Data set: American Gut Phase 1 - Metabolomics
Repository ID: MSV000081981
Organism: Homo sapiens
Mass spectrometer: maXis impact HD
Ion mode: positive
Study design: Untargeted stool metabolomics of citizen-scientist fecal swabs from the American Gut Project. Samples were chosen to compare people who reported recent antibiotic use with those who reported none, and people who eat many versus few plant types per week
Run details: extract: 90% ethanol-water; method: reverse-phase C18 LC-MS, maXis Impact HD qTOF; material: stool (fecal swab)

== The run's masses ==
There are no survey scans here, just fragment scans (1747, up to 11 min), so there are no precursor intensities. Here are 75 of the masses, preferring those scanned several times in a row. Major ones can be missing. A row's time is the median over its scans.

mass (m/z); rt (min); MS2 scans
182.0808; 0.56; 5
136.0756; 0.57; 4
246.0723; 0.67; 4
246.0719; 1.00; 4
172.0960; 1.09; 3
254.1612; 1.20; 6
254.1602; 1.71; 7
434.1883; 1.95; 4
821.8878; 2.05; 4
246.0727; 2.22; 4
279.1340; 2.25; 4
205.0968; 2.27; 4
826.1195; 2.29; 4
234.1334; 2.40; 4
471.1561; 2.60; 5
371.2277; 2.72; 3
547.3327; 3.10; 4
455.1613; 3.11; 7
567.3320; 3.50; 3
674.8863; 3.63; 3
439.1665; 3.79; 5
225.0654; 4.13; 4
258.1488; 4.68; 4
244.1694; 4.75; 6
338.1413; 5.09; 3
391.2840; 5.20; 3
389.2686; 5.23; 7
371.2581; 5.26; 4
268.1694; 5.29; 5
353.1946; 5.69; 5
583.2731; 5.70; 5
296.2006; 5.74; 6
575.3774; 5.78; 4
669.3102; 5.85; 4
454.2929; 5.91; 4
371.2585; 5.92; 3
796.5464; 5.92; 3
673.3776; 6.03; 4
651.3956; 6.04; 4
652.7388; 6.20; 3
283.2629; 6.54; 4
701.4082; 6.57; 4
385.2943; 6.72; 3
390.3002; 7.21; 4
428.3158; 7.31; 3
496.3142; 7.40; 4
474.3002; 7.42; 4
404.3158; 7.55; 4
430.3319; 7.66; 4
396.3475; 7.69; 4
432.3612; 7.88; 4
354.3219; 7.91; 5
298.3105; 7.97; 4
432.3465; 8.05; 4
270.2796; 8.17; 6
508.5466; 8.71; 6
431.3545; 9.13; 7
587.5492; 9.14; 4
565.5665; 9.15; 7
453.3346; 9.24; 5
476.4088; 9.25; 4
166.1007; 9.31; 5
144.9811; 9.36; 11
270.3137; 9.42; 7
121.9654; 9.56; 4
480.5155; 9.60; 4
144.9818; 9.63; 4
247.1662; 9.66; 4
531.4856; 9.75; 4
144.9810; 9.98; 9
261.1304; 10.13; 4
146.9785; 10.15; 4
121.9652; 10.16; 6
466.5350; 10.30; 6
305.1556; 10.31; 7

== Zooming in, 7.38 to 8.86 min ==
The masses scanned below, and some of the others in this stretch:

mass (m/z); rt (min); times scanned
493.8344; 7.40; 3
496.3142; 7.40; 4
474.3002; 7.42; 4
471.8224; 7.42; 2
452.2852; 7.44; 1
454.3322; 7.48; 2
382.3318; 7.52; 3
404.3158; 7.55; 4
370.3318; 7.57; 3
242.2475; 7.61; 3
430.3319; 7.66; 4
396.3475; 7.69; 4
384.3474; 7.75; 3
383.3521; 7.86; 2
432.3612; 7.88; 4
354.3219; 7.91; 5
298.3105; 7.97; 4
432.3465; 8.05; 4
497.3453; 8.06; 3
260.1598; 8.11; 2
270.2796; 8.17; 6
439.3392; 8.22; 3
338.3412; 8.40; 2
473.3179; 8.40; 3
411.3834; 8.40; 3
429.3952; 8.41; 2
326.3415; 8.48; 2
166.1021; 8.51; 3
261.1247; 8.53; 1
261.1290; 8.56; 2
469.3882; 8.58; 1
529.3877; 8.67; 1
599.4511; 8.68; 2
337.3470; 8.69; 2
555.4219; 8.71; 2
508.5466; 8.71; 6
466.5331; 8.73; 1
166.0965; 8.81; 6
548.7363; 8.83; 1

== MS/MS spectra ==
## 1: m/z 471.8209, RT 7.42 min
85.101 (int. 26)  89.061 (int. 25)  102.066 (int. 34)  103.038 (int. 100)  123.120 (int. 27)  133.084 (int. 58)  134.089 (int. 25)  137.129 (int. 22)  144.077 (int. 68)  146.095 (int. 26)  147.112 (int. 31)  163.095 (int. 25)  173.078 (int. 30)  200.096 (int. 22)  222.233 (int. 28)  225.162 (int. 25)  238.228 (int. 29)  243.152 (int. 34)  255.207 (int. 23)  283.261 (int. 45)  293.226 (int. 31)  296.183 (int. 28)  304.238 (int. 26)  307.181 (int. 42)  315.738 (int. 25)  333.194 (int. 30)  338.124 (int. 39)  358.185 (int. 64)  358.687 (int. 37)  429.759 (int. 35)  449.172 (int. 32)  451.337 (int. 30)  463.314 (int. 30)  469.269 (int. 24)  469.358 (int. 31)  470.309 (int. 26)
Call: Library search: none. No confident formula. Low-mass fragments fit 147.112 C6H15N2O2+, 146.095 C10H12N+, 103.038 C4H7O3+, 85.101 C6H13+.

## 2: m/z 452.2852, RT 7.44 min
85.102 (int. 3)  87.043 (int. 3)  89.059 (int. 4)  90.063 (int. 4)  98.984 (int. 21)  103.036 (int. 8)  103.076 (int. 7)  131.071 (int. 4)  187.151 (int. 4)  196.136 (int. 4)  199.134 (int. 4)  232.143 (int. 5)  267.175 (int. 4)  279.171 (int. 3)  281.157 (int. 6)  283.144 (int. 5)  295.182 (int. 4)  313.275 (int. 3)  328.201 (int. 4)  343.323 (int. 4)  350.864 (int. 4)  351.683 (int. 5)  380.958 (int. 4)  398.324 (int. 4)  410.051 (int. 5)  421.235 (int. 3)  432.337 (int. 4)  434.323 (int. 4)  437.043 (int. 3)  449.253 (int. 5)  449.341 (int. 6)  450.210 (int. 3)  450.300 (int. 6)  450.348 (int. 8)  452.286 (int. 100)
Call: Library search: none. No confident formula. Low-mass fragments fit 131.071 C6H11O3+, 89.059 C4H9O2+, 87.043 C4H7O2+, 85.102 C6H13+. Commonly read as 89.059 (polyethylene glycol unit), though other structures fit.

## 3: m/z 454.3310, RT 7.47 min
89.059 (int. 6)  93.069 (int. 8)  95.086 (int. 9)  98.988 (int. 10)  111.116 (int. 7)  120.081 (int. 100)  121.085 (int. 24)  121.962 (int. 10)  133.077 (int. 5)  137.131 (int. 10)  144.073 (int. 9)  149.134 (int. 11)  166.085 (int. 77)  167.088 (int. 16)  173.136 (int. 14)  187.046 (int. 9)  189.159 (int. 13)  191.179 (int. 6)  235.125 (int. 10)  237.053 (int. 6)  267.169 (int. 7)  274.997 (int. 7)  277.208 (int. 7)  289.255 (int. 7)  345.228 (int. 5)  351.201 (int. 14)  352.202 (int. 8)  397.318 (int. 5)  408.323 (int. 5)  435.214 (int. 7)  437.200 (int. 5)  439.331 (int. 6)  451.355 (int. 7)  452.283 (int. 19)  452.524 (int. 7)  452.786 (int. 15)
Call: Likely formula C29H43NO3 ([M+H]+, ion C29H44NO3+). Class: Carboxylic acids and derivatives.
Peak formulas, by exact mass:
  408.323 = C28H42NO+
  191.179 = C14H23+
  166.085 = C9H12NO2+
  137.131 = C10H17+
  120.081 = C8H10N+
  111.116 = C8H15+
  95.086 = C7H11+

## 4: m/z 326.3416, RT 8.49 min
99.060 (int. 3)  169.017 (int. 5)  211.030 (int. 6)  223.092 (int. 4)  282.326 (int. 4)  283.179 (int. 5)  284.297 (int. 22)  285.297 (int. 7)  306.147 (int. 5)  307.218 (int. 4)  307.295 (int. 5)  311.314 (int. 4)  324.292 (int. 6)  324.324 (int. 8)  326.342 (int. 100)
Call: Composition C21H44NO+; not identified further. This scan alone may not settle the call.

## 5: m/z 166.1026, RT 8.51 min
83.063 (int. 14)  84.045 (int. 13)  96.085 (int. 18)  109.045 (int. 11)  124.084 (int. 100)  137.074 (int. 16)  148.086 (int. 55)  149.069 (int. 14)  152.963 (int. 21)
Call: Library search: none. No confident formula.

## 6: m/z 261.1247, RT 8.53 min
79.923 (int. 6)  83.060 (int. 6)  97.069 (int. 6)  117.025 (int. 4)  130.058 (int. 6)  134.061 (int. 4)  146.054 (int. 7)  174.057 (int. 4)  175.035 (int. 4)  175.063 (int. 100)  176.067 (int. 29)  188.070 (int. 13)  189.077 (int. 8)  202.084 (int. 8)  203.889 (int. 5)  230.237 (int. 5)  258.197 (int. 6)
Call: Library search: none. Ranked ion formulas (unconfirmed): C14H17N2O3+, score 0.14. Low-mass fragments fit 83.060 C4H7N2+.

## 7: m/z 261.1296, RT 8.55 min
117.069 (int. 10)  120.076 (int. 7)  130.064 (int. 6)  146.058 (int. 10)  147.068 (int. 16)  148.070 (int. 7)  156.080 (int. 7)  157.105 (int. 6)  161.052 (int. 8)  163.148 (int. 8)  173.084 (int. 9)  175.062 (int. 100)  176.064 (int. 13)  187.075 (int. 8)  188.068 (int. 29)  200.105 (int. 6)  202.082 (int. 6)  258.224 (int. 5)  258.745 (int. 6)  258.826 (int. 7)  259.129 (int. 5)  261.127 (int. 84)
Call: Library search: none. No confident formula. Low-mass fragments fit 163.148 C12H19+, 117.069 C9H9+.

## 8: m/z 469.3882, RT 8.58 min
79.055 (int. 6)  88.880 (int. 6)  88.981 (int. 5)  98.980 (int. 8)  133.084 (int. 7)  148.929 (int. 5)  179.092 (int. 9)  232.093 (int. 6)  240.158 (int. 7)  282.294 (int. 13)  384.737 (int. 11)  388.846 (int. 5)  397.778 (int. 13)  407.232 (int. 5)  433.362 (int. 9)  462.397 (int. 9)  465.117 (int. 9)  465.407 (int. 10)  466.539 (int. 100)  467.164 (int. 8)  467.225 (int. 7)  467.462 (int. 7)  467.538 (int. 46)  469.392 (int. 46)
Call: Ion formula probably C26H54NaO5+. Another ion of the same compound would help confirm this. Much of the strong signal is not assigned to this ion.

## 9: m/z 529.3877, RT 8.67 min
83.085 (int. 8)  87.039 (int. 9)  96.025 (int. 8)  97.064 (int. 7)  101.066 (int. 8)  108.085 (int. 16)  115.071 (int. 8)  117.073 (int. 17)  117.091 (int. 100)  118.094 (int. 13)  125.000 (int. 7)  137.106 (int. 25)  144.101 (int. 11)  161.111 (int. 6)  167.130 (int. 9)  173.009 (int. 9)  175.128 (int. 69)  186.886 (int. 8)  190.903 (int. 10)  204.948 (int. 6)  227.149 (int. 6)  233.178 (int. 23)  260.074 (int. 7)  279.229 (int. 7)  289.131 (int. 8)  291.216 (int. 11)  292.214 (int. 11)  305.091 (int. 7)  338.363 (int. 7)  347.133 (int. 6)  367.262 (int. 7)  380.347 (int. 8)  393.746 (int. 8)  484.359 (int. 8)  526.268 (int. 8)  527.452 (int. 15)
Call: Ion formula probably C33H53O5+. This scan alone may not settle the call. Much of the strong signal is not assigned to this ion.

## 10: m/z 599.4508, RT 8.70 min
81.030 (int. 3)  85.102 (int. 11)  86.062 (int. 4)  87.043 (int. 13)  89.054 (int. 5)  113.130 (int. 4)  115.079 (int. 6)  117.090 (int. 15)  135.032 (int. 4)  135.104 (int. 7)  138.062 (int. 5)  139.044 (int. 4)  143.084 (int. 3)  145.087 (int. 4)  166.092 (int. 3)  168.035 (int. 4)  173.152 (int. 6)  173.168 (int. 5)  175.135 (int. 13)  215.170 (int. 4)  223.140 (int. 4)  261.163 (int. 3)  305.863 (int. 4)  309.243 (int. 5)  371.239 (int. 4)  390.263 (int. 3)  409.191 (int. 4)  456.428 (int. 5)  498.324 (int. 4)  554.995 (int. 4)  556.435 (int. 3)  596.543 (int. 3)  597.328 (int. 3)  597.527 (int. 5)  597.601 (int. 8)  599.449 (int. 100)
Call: Ion formula probably C32H64NaO8+. Another ion of the same compound would help confirm this.

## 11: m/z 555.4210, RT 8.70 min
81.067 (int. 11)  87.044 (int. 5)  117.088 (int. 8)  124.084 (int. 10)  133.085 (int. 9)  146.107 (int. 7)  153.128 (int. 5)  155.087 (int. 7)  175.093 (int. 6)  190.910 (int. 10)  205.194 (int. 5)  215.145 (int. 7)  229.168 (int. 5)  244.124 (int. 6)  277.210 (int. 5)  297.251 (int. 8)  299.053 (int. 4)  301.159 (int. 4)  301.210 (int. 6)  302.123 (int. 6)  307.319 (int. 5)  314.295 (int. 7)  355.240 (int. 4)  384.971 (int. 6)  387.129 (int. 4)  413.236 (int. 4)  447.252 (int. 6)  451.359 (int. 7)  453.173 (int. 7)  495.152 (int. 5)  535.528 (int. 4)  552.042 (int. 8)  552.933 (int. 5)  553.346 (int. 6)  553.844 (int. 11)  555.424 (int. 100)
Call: Composition C30H60NaO7+; not identified further. This scan alone may not settle the call.

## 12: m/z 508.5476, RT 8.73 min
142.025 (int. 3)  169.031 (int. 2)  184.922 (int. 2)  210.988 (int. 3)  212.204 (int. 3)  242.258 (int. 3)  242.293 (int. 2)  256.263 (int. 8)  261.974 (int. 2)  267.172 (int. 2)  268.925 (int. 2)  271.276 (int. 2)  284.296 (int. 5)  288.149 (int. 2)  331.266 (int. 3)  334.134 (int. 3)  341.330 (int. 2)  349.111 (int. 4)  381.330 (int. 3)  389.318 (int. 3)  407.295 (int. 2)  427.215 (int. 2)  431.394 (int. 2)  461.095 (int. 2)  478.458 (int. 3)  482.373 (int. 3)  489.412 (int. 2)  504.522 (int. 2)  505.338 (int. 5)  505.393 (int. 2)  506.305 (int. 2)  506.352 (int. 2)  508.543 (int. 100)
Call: Ion formula probably C34H70NO+. This scan alone may not settle the call.

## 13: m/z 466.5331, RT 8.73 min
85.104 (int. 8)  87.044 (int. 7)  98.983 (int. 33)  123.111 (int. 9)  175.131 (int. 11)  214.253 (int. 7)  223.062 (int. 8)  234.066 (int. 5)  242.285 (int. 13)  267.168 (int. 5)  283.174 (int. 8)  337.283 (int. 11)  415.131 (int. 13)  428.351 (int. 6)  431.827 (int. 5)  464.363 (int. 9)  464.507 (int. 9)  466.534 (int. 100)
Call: Ion formula probably C32H68N+.

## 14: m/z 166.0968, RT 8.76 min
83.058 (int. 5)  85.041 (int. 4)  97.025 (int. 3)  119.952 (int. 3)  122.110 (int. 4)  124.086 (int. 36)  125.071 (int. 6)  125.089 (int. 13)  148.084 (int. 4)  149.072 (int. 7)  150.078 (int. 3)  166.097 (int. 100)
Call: Likely formula C8H11N3O ([M+H]+, ion C8H12N3O+). This scan alone may not settle the call.
Peak formulas, by exact mass:
  166.097 = precursor
  125.071 = C6H9N2O+
  124.086 = C6H10N3+

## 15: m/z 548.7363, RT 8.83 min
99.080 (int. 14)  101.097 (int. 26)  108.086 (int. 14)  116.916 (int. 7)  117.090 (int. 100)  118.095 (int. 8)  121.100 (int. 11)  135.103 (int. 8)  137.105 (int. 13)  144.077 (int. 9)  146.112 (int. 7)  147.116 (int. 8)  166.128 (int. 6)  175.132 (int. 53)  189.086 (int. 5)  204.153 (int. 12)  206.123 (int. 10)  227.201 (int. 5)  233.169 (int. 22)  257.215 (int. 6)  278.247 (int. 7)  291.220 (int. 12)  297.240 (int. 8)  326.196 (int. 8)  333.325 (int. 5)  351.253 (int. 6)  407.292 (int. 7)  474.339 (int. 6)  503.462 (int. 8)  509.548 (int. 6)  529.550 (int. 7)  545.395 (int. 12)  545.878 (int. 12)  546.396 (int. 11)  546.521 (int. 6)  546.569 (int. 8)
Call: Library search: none. No confident formula. Low-mass fragments fit 147.116 C11H15+, 121.100 C9H13+, 101.097 C6H13O+.

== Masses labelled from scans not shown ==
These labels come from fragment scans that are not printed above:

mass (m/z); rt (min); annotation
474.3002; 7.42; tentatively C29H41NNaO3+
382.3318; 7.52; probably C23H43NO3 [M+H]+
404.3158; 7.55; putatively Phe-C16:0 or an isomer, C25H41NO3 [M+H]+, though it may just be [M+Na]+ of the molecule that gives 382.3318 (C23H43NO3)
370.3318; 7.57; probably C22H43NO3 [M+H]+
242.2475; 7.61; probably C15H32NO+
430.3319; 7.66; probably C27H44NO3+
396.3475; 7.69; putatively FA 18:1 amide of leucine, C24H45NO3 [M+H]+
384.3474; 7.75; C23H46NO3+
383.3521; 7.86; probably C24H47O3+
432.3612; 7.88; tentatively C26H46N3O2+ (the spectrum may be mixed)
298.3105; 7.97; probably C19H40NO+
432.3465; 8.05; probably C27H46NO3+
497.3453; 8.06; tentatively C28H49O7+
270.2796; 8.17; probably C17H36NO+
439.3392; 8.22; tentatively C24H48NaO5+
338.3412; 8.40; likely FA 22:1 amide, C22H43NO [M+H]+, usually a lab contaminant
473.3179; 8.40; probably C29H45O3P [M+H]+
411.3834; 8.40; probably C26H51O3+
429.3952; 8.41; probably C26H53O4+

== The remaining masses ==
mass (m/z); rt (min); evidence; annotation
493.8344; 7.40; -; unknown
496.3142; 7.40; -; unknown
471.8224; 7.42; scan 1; unknown
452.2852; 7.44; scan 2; unknown
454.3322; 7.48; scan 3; probably C29H43NO3 [M+H]+
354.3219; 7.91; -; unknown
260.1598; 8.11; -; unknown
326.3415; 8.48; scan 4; probably C21H44NO+
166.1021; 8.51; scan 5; unknown
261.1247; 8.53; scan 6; unknown
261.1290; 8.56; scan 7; unknown
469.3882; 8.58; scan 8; tentatively C26H54NaO5+ (the spectrum may be mixed)
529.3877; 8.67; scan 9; tentatively C33H53O5+ (the spectrum may be mixed)
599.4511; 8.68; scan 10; tentatively C32H64NaO8+
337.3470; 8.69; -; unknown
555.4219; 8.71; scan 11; probably C30H60NaO7+
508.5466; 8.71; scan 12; tentatively C34H70NO+
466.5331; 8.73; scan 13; tentatively C32H68N+
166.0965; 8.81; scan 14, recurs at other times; probably C8H11N3O [M+H]+ (perhaps background, or a peak's tail)
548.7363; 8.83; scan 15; unknown